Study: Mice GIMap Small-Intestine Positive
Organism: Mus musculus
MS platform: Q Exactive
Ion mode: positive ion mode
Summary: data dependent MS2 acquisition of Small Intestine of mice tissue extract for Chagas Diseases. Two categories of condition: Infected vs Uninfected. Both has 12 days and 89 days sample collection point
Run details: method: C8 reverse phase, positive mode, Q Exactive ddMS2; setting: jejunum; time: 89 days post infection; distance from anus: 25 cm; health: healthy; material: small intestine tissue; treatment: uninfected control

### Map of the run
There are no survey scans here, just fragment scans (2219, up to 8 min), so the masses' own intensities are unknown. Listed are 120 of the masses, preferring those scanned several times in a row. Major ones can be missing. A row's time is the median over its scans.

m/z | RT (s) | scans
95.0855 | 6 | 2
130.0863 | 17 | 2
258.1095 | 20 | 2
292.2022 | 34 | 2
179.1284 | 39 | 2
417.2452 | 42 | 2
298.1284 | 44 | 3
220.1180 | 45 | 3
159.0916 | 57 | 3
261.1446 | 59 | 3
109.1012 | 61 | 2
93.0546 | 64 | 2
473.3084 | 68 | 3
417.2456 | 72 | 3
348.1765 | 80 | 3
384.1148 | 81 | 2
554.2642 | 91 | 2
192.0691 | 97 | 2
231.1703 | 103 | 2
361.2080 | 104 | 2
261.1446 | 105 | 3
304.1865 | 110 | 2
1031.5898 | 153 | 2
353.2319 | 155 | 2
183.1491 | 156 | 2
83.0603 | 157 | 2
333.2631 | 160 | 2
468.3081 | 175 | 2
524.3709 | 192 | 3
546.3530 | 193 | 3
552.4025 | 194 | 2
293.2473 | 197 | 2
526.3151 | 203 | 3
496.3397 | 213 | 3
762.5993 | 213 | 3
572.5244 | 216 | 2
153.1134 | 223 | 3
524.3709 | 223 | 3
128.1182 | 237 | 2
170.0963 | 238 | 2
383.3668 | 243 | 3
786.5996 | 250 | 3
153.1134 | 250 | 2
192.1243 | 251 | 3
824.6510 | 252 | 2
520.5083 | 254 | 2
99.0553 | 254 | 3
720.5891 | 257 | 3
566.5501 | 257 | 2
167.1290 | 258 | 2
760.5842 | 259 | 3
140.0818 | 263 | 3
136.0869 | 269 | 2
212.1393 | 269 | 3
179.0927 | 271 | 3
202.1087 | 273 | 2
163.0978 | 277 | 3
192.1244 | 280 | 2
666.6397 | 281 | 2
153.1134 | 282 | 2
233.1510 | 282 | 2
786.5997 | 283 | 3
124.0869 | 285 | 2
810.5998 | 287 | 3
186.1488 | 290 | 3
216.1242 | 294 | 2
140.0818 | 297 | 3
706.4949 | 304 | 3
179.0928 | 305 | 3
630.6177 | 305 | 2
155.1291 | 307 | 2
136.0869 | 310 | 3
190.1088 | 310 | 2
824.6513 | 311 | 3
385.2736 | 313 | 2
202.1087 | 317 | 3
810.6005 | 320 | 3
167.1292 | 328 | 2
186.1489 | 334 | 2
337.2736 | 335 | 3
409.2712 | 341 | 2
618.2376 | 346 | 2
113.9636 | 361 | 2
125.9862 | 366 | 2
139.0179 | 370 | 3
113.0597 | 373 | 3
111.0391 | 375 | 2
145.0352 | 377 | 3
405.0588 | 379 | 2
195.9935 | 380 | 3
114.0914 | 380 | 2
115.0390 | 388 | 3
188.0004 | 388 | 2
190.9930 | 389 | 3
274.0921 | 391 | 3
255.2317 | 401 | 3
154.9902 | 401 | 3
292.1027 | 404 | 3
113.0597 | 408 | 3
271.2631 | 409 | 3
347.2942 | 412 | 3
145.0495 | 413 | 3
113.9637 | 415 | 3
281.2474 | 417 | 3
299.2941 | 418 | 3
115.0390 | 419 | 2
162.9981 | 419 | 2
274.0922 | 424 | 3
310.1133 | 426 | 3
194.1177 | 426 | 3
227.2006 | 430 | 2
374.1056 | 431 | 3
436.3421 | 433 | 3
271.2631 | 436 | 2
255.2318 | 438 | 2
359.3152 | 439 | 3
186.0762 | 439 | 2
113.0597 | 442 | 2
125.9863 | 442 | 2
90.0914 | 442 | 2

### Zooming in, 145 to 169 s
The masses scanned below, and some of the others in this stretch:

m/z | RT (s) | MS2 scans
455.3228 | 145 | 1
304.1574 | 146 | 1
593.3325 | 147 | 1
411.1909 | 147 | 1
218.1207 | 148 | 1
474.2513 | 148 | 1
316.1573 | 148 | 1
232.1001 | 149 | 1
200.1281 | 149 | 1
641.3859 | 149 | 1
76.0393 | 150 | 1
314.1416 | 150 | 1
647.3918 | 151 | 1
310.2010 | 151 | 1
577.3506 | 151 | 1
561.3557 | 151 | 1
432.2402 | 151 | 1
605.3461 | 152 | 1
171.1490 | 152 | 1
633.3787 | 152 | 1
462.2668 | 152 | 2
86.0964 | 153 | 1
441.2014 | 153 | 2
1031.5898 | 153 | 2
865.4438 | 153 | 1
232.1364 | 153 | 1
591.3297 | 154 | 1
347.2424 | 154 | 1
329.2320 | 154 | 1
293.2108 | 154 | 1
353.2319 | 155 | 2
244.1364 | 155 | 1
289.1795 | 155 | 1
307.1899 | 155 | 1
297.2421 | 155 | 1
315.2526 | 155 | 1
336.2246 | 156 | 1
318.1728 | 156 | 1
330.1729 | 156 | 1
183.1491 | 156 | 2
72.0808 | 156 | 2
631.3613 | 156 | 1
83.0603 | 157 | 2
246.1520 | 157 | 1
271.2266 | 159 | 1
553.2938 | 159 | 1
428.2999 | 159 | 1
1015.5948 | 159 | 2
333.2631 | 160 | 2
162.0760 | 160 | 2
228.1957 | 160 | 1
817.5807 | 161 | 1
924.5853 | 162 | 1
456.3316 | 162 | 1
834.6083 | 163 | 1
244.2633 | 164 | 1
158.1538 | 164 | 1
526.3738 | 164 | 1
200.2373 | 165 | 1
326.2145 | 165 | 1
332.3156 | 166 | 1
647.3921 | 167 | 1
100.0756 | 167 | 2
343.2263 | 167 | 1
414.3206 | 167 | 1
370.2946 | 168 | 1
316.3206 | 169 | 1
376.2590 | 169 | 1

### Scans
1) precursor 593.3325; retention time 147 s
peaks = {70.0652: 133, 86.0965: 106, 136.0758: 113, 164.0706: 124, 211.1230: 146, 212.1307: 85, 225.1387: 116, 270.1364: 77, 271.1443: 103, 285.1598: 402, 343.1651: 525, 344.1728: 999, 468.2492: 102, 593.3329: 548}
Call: Likely formula C33H44N4O6 ([M+H]+, ion C33H45N4O6+). Confidence 0.74. Likely class: Tetrapyrroles and derivatives.
Assigned peaks:
70.0652 C4H8N+
86.0965 C5H12N+
136.0758 C8H10NO+
164.0706 C9H10NO2+
211.1230 C14H15N2+
225.1387 C15H17N2+
271.1443 C16H19N2O2+
285.1598 C17H21N2O2+
343.1651 C19H23N2O4+
344.1728 C19H24N2O4+•
468.2492 C26H34N3O5+
593.3329 C33H45N4O6+ precursor
Structure candidates for C33H44N4O6 [M+H]+, most likely first:
17% CCC1=C(C)C(CC2=NC(=Cc3[nH]c(CC4NC(=O)C(C)C4CC)c(C)c3CCC(=O)O)C(CCC(=O)O)=C2C)NC1=O (in silico)
83% other

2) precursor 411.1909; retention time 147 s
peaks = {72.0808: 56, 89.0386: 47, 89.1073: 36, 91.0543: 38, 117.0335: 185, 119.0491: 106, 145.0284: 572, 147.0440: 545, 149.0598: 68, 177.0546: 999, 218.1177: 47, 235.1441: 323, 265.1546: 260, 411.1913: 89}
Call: Likely COc1cc(C=CC(=O)NCCCCNC(=O)C=Cc2ccc(O)cc2)ccc1O (C23H26N2O5, [M+H]+). Confidence 0.73.
Assigned peaks:
72.0808 C4H10N+
89.0386 C7H5+
117.0335 C8H5O+
119.0491 C8H7O+ (piece *C=Cc1ccc(O)cc1)
145.0284 C9H5O2+
147.0440 C9H7O2+ coumaroyl acylium
149.0598 C9H9O2+
177.0546 C10H9O3+ feruloyl acylium
218.1177 C13H16NO2+ (piece *CCCCNC(=O)C=Cc1ccc(O)cc1)
235.1441 C13H19N2O2+ (piece *NCCCCNC(=O)C=Cc1ccc(O)cc1)
265.1546 C14H21N2O3+
411.1913 C23H27N2O5+ precursor
Structure candidates for C23H26N2O5 [M+H]+, most likely first:
73% COc1cc(C=CC(=O)NCCCCNC(=O)C=Cc2ccc(O)cc2)ccc1O
4% Coumaroyl feruloylputrescine, COc1cc(C=CC(=O)N(CCCCN)C(=O)C=Cc2ccc(O)cc2)ccc1O
23% other

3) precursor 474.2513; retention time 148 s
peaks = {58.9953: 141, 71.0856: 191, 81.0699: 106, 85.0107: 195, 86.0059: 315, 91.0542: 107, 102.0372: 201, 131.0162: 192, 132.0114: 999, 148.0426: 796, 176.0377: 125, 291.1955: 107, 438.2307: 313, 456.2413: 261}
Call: Likely formula C23H39NO7S ([M+H]+, ion C23H40NO7S+). Confidence 0.86.
Assigned peaks:
58.9953 C2H3S+
71.0856 C5H11+
81.0699 C6H9+
85.0107 C4H5S+
86.0059 C3H4NS+
91.0542 C7H7+
102.0372 C4H8NS+
131.0162 C5H7O2S+
132.0114 C4H6NO2S+
148.0426 C5H10NO2S+
176.0377 C6H10NO3S+
291.1955 C18H27O3+
438.2307 C23H36NO5S+ loss of 2 H2O
456.2413 C23H38NO6S+ loss of H2O

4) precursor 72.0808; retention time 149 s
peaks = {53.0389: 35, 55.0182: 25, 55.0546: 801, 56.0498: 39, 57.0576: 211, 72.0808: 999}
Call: The ion is C4H10N+. Possibly formed in the source. Confidence 1.00.
Assigned peaks:
55.0546 C4H7+ loss of NH3
56.0498 C3H6N+ loss of CH4
72.0808 C4H10N+ precursor

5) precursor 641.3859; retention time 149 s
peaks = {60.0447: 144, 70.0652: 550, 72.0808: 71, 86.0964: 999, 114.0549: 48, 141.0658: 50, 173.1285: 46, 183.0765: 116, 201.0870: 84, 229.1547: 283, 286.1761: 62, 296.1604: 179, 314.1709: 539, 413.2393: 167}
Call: Likely formula C30H52N6O9 ([M+H]+, ion C30H53N6O9+). Confidence 0.80.
Assigned peaks:
60.0447 C2H6NO+
70.0652 C4H8N+
72.0808 C4H10N+
86.0964 C5H12N+
114.0549 C5H8NO2+
141.0658 C6H9N2O2+
173.1285 C8H17N2O2+
183.0765 C8H11N2O3+
201.0870 C8H13N2O4+
229.1547 C11H21N2O3+
286.1761 C13H24N3O4+
296.1604 C14H22N3O4+
314.1709 C14H24N3O5+
413.2393 C19H33N4O6+

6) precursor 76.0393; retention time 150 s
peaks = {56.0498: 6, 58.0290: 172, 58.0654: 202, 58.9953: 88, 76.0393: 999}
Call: Likely formula C2H5NO2 ([M+H]+, ion C2H6NO2+).

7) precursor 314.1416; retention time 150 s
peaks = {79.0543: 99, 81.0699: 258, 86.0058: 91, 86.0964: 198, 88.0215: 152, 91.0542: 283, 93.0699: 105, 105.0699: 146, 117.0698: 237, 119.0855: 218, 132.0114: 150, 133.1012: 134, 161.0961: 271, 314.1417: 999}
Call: Tentative formulas, best first: C15H24NO4S+ 0.78. Top candidate: [M+H]+ of C15H23NO4S. Under C15H24NO4S+: assigned ions: 161.0961 C11H13O+, 133.1012 C10H13+, 132.0114 C4H6NO2S+, 119.0855 C9H11+, 117.0698 C9H9+, 105.0699 C8H9+, 93.0699 C7H9+, 91.0542 C7H7+, 88.0215 C3H6NS+, 86.0964 C5H12N+, 86.0058 C3H4NS+, 81.0699 C6H9+, 79.0543 C6H7+. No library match.

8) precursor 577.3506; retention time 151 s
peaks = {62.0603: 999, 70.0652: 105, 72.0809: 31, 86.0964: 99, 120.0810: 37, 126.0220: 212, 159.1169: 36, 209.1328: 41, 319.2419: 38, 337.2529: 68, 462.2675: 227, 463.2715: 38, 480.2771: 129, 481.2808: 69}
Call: By mass alone: 86.0964 C5H12N+, 70.0652 C4H8N+, 62.0603 C2H8NO+. Formula: undetermined. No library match.

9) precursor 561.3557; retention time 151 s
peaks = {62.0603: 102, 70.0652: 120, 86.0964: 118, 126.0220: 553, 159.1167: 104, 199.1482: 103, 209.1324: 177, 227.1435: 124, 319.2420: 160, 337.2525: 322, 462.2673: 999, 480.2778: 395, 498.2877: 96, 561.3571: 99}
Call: Best ion formula, uncertain: C28H53N2O7S+. Confidence 0.60.
Assigned peaks:
62.0603 C2H8NO+
70.0652 C4H8N+
86.0964 C5H12N+
126.0220 C2H8NO3S+
159.1167 C12H15+
199.1482 C15H19+
227.1435 C16H19O+
319.2420 C16H35N2O2S+
337.2525 C16H37N2O3S+
462.2673 C26H40NO4S+
480.2778 C26H42NO5S+
498.2877 C26H44NO6S+
561.3571 C28H53N2O7S+ precursor

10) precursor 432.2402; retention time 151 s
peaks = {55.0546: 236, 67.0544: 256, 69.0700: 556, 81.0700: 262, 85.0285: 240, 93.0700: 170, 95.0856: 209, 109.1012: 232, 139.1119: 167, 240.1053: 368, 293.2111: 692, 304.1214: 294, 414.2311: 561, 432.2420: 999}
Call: Best ion formula, uncertain: C21H38NO6S+. This ion alone may not settle the call. Confidence 0.60.
Assigned peaks:
55.0546 C4H7+
67.0544 C5H7+
69.0700 C5H9+
81.0700 C6H9+
85.0285 C4H5O2+
93.0700 C7H9+
95.0856 C7H11+
109.1012 C8H13+
139.1119 C9H15O+
240.1053 C12H18NO2S+
293.2111 C18H29O3+
304.1214 C13H22NO5S+
414.2311 C21H36NO5S+ loss of H2O
432.2420 C21H38NO6S+ precursor

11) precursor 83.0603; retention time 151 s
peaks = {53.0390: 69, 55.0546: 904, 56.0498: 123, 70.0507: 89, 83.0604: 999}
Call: Likely formula C4H6N2 ([M+H]+, ion C4H7N2+).

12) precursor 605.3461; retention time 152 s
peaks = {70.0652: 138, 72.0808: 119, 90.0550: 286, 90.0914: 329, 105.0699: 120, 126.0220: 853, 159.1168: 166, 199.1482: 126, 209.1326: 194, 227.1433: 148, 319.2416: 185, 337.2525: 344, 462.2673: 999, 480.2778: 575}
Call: Best ion formula, uncertain: C29H53N2O9S+. Confidence 0.57.
Assigned peaks:
70.0652 C4H8N+
72.0808 C4H10N+
90.0550 C3H8NO2+
90.0914 C4H12NO+
105.0699 C8H9+
126.0220 C2H8NO3S+
159.1168 C12H15+
199.1482 C15H19+
227.1433 C16H19O+
337.2525 C16H37N2O3S+
462.2673 C26H40NO4S+
480.2778 C26H42NO5S+

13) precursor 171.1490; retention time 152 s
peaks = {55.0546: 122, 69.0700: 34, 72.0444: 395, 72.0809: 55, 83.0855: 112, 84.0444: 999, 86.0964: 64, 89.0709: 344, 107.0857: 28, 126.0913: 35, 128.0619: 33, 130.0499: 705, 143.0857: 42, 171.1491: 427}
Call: Best ion formula, uncertain: C9H19N2O+. Confidence 0.57.
Assigned peaks:
55.0546 C4H7+
72.0444 C3H6NO+ loss of C6H13N
72.0809 C4H10N+ loss of C5H9NO
83.0855 C6H11+ loss of C3H8N2O
84.0444 C4H6NO+ loss of C5H13N
86.0964 C5H12N+ loss of C4H7NO
89.0709 C3H9N2O+ loss of C6H10
171.1491 C9H19N2O+ precursor

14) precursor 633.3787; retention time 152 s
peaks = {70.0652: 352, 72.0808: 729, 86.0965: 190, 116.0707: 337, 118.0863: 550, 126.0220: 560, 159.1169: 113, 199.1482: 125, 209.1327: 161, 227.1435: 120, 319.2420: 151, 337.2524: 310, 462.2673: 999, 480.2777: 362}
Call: Best ion formula, uncertain: C31H57N2O9S+. Confidence 0.62.
Assigned peaks:
70.0652 C4H8N+
72.0808 C4H10N+
86.0965 C5H12N+
116.0707 C5H10NO2+
118.0863 C5H12NO2+
126.0220 C2H8NO3S+
159.1169 C12H15+
199.1482 C15H19+
227.1435 C16H19O+

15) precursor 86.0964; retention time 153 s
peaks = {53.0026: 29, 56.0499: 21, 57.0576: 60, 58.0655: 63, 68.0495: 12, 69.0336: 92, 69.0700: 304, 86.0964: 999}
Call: Likely formula C5H11N ([M+H]+, ion C5H12N+). Confidence 0.80.
Assigned peaks:
56.0499 C3H6N+ loss of C2H6
58.0655 C3H8N+ loss of C2H4
69.0700 C5H9+ loss of NH3
86.0964 C5H12N+ precursor
Structure candidates for C5H11N [M+H]+, most likely first:
5% pentan-2-imine, CCCC(C)=N
5% Piperidine, C1CCNCC1
90% other

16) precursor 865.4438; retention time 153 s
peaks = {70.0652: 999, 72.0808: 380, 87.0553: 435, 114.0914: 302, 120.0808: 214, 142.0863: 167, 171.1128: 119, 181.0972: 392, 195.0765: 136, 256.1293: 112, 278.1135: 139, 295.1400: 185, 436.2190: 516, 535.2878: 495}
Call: By mass alone: 171.1128 C8H15N2O2+, 142.0863 C7H12NO2+, 120.0808 C8H10N+, 114.0914 C6H12NO+, 87.0553 C3H7N2O+, 72.0808 C4H10N+, 70.0652 C4H8N+. Commonly read as 120.0808 (phenylalanine immonium), 70.0652 (proline immonium), though other structures fit. Formula: undetermined. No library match.

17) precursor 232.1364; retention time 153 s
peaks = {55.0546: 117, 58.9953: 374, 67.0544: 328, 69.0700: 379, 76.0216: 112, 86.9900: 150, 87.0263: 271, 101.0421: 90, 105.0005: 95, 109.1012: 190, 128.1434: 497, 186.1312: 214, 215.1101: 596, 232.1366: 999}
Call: Likely 2-heptyl-1,3-thiazolidine-4-carboxylic acid, CCCCCCCC1NC(C(=O)O)CS1 (C11H21NO2S, [M+H]+). Confidence 0.70.
Assigned peaks:
55.0546 C4H7+
58.9953 C2H3S+
67.0544 C5H7+
69.0700 C5H9+
76.0216 C2H6NS+
86.9900 C3H3OS+
87.0263 C4H7S+
101.0421 C5H9S+
105.0005 C3H5O2S+
109.1012 C8H13+
128.1434 C8H18N+
186.1312 C10H20NS+ loss of CH2O2
215.1101 C11H19O2S+ loss of NH3
232.1366 C11H22NO2S+ precursor
Structure candidates for C11H21NO2S [M+H]+, most likely first:
70% 2-heptyl-1,3-thiazolidine-4-carboxylic acid, CCCCCCCC1NC(C(=O)O)CS1
3% 2-heptan-3-yl-1,3-thiazolidine-4-carboxylic acid, CCCCC(CC)C1NC(C(=O)O)CS1
27% other

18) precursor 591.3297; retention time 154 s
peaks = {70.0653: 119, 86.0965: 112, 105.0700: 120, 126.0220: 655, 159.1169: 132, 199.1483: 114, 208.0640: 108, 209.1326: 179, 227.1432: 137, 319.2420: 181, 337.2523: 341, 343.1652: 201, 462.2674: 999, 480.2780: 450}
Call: By mass alone: 159.1169 C12H15+, 105.0700 C8H9+, 86.0965 C5H12N+, 70.0653 C4H8N+. Formula: undetermined. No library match.

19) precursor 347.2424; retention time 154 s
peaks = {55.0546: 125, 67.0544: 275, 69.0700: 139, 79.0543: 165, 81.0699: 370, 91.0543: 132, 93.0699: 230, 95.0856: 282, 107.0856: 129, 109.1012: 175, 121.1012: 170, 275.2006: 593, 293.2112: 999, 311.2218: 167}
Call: Likely formula C18H34O6 ([M+H]+, ion C18H35O6+). Confidence 0.99.
Assigned peaks:
55.0546 C4H7+
67.0544 C5H7+
69.0700 C5H9+
79.0543 C6H7+
81.0699 C6H9+
91.0543 C7H7+
93.0699 C7H9+
95.0856 C7H11+
107.0856 C8H11+
109.1012 C8H13+
121.1012 C9H13+
275.2006 C18H27O2+
293.2112 C18H29O3+ loss of 3 H2O
311.2218 C18H31O4+ loss of 2 H2O

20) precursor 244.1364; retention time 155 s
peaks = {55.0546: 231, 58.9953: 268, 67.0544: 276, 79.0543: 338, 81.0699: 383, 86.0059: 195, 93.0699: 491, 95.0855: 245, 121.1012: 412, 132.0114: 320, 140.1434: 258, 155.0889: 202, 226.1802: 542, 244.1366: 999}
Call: Likely formula C12H21NO2S ([M+H]+, ion C12H22NO2S+). Confidence 0.82.
Assigned peaks:
55.0546 C4H7+
58.9953 C2H3S+
67.0544 C5H7+
79.0543 C6H7+
81.0699 C6H9+
86.0059 C3H4NS+
93.0699 C7H9+
95.0855 C7H11+
121.1012 C9H13+
132.0114 C4H6NO2S+
140.1434 C9H18N+
155.0889 C9H15S+ loss of C3H7NO2
244.1366 C12H22NO2S+ precursor
Structure candidates for C12H21NO2S [M+H]+, most likely first:
18% CCCCCC=CCC1NC(C(=O)O)CS1 (in silico)
82% other

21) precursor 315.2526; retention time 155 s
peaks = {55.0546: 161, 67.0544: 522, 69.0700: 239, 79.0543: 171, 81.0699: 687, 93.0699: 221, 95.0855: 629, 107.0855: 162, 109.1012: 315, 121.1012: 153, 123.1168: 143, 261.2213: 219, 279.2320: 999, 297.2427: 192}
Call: A weak lead: FA 18:1;O2, C18H34O4, [M+H]+. Confidence 0.54.
Assigned peaks:
55.0546 C4H7+
67.0544 C5H7+
69.0700 C5H9+
79.0543 C6H7+
81.0699 C6H9+
93.0699 C7H9+
95.0855 C7H11+
107.0855 C8H11+
109.1012 C8H13+
121.1012 C9H13+
123.1168 C9H15+
261.2213 C18H29O+ loss of 3 H2O
279.2320 C18H31O2+ loss of 2 H2O
297.2427 C18H33O3+ loss of H2O

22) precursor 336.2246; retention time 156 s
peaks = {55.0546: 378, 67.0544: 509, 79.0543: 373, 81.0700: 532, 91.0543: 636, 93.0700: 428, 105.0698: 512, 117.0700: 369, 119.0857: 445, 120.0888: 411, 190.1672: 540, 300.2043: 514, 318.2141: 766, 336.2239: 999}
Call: The ion is C20H31O4+. What was isolated is the M+1 isotope of that ion. Confidence 0.98.

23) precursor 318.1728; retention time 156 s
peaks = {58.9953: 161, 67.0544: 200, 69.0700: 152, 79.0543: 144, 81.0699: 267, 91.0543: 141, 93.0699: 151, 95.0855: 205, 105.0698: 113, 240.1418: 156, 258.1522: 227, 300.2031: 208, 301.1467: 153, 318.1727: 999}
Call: Likely formula C15H27NO4S ([M+H]+, ion C15H28NO4S+). A better scan would help confirm this. Confidence 0.79.
Assigned peaks:
58.9953 C2H3S+
67.0544 C5H7+
69.0700 C5H9+
79.0543 C6H7+
81.0699 C6H9+
91.0543 C7H7+
93.0699 C7H9+
95.0855 C7H11+
105.0698 C8H9+
240.1418 C13H22NOS+ loss of C2H6O3
258.1522 C13H24NO2S+ loss of C2H4O2
301.1467 C15H25O4S+ loss of NH3
318.1727 C15H28NO4S+ precursor
Structure candidates for C15H27NO4S [M+H]+, most likely first:
15% COC(=O)CCCCCCCCCC1NC(C(=O)O)CS1 (in silico)
3% O=C(O)CCCCCCCCCCC1NC(C(=O)O)CS1 (in silico)
82% other

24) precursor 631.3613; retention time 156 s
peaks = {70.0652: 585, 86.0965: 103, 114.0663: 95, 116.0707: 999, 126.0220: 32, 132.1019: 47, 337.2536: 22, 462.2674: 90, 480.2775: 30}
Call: By mass alone: 116.0707 C5H10NO2+, 114.0663 C4H8N3O+, 86.0965 C5H12N+, 70.0652 C4H8N+. Commonly read as 70.0652 (proline immonium), though other structures fit. Formula: undetermined. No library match.

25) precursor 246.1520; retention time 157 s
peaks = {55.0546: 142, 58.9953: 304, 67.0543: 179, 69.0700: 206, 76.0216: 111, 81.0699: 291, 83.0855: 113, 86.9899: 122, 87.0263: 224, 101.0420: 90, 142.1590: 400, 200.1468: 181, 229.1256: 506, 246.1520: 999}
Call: Likely 2-octyl-1,3-thiazolidine-4-carboxylic acid, CCCCCCCCC1NC(C(=O)O)CS1 (C12H23NO2S, [M+H]+). Confidence 0.70.
Assigned peaks:
55.0546 C4H7+
58.9953 C2H3S+
67.0543 C5H7+
69.0700 C5H9+
76.0216 C2H6NS+
81.0699 C6H9+
83.0855 C6H11+
86.9899 C3H3OS+
87.0263 C4H7S+
101.0420 C5H9S+
142.1590 C9H20N+
200.1468 C11H22NS+ loss of CH2O2
229.1256 C12H21O2S+ loss of NH3
246.1520 C12H24NO2S+ precursor
Structure candidates for C12H23NO2S [M+H]+, most likely first:
70% 2-octyl-1,3-thiazolidine-4-carboxylic acid, CCCCCCCCC1NC(C(=O)O)CS1
30% other

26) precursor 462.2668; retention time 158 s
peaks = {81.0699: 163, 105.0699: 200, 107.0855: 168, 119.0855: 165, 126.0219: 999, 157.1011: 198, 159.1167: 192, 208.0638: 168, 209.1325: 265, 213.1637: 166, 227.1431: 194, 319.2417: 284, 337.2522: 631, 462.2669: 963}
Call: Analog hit: Taurocholic acid | CC(CCC(=O)NCCS(=O)(=O)O)C1CCC2C3C(O)CC4CC(O)CCC4(C)C3CC(O)C12C | [M+H-2H2O]+ | delta -18.0106 | -H2O. 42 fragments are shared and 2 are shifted. Ion formula C26H40NO4S+. The link is tentative.
Assigned peaks:
81.0699 C6H9+
105.0699 C8H9+
107.0855 C8H11+
119.0855 C9H11+
126.0219 C2H8NO3S+
157.1011 C12H13+
159.1167 C12H15+
208.0638 C7H14NO4S+
209.1325 C16H17+
213.1637 C16H21+
319.2417 C24H31+
337.2522 C24H33O+
462.2669 C26H40NO4S+ precursor

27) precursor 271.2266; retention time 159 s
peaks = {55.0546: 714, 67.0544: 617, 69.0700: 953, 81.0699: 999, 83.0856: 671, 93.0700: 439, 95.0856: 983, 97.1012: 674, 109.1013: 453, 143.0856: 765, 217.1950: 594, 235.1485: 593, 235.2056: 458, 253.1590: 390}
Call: The ion is C16H31O3+. Confidence 1.00.
Assigned peaks:
55.0546 C4H7+
67.0544 C5H7+
69.0700 C5H9+
81.0699 C6H9+
83.0856 C6H11+
93.0700 C7H9+
95.0856 C7H11+
97.1012 C7H13+
109.1013 C8H13+
217.1950 C16H25+ loss of 3 H2O
235.2056 C16H27O+ loss of 2 H2O

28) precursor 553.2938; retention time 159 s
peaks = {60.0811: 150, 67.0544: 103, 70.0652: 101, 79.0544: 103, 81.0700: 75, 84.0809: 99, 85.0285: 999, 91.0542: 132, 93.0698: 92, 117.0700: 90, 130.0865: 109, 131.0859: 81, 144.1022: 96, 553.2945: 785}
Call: Tentative formulas, best first: C28H45N2O7S+ 0.51. Under C28H45N2O7S+: fragment formulas: 144.1022 C7H14NO2+, 131.0859 C10H11+, 130.0865 C6H12NO2+, 117.0700 C9H9+, 93.0698 C7H9+, 91.0542 C7H7+, 85.0285 C4H5O2+, 84.0809 C5H10N+, 81.0700 C6H9+, 79.0544 C6H7+, 70.0652 C4H8N+, 67.0544 C5H7+, 60.0811 C3H10N+. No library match.

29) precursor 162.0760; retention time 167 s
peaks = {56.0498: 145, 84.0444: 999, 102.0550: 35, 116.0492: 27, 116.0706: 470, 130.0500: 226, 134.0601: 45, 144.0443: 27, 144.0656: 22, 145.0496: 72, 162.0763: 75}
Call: Neutral formula C6H11NO4 ([M+H]+); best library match Glutamic acid gamma methyl ester, SMILES COC(=O)CCC(N)C(=O)O.
Assigned peaks:
56.0498 C3H6N+
84.0444 C4H6NO+ loss of C2H6O3
102.0550 C4H8NO2+ (piece *CCC(N)C(=O)O)
116.0706 C5H10NO2+ loss of CH2O2
130.0500 C5H8NO3+ loss of CH4O
144.0656 C6H10NO3+ loss of H2O
145.0496 C6H9O4+ loss of NH3
162.0763 C6H12NO4+ precursor

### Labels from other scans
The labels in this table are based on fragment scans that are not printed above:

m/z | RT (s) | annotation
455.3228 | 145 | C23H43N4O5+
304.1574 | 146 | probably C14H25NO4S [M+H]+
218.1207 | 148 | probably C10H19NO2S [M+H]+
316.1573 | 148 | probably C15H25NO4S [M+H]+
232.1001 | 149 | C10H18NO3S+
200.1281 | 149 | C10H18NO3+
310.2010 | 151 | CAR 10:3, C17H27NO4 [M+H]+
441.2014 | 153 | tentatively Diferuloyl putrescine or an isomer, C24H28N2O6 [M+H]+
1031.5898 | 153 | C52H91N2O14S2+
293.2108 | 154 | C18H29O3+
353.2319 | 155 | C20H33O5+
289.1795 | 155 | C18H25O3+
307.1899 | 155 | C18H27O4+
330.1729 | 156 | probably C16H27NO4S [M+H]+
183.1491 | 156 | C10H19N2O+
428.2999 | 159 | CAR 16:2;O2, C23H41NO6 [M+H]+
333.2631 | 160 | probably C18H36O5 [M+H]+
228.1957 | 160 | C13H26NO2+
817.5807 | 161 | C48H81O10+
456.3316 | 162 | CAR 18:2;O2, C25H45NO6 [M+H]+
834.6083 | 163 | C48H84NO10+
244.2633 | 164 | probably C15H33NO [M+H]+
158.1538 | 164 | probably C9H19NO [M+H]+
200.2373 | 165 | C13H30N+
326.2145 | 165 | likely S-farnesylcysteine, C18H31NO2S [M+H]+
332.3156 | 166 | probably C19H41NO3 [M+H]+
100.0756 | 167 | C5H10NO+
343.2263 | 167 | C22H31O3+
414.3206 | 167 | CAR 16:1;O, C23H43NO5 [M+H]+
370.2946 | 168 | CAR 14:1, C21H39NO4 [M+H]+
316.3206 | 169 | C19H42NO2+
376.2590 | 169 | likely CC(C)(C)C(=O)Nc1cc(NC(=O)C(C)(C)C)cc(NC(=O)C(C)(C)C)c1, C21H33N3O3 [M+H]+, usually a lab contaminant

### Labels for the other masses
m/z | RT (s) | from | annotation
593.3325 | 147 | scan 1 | probably C33H44N4O6 [M+H]+
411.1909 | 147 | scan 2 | likely COc1cc(C=CC(=O)NCCCCNC(=O)C=Cc2ccc(O)cc2)ccc1O, C23H26N2O5 [M+H]+
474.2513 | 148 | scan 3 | probably C23H39NO7S [M+H]+
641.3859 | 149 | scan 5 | probably C30H52N6O9 [M+H]+
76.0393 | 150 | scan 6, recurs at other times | probably C2H5NO2 [M+H]+ (perhaps background, or a peak's tail)
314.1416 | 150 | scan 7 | no label
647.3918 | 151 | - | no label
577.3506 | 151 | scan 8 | no label
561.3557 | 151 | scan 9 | tentatively C28H53N2O7S+
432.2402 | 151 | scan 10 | tentatively C21H38NO6S+
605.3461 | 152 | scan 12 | tentatively C29H53N2O9S+
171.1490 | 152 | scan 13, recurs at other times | tentatively C9H19N2O+ (perhaps background, or a peak's tail)
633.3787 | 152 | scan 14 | tentatively C31H57N2O9S+
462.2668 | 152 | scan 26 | C26H40NO4S+
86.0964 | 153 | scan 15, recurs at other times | probably C5H11N [M+H]+ (perhaps background, or a peak's tail)
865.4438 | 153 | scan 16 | no label
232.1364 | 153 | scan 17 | likely 2-heptyl-1,3-thiazolidine-4-carboxylic acid, C11H21NO2S [M+H]+
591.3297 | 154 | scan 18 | no label
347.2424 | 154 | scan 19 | probably C18H34O6 [M+H]+
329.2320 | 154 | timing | probably [M+H-H2O]+ of the molecule that gives 347.2424 (C18H34O6)
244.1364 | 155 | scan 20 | probably C12H21NO2S [M+H]+
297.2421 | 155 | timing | probably [M+H-H2O]+ of the molecule that gives 315.2526 (tentatively FA 18:1;O2)
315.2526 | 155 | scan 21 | tentatively FA 18:1;O2, C18H34O4 [M+H]+
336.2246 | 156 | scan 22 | perhaps an isotope peak of C20H31O4+
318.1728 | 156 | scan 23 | probably C15H27NO4S [M+H]+
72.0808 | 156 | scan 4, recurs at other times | C4H10N+ (perhaps background, or a peak's tail)
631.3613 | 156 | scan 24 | no label
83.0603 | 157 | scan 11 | probably C4H6N2 [M+H]+
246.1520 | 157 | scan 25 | likely 2-octyl-1,3-thiazolidine-4-carboxylic acid, C12H23NO2S [M+H]+
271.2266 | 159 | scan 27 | C16H31O3+
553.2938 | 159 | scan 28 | no label
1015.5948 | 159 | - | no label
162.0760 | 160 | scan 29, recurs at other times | putatively Glutamic acid gamma methyl ester, C6H11NO4 [M+H]+ (perhaps background, or a peak's tail)
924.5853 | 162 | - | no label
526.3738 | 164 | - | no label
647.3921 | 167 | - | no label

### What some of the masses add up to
- At 154 s, 2 masses probably come from one molecule, C18H34O6: 347.2424 [M+H]+ and 329.2320 [M+H-H2O]+.
- At 155 s, 2 masses probably come from one molecule, tentatively FA 18:1;O2 (C18H34O4): 315.2526 [M+H]+ and 297.2421 [M+H-H2O]+.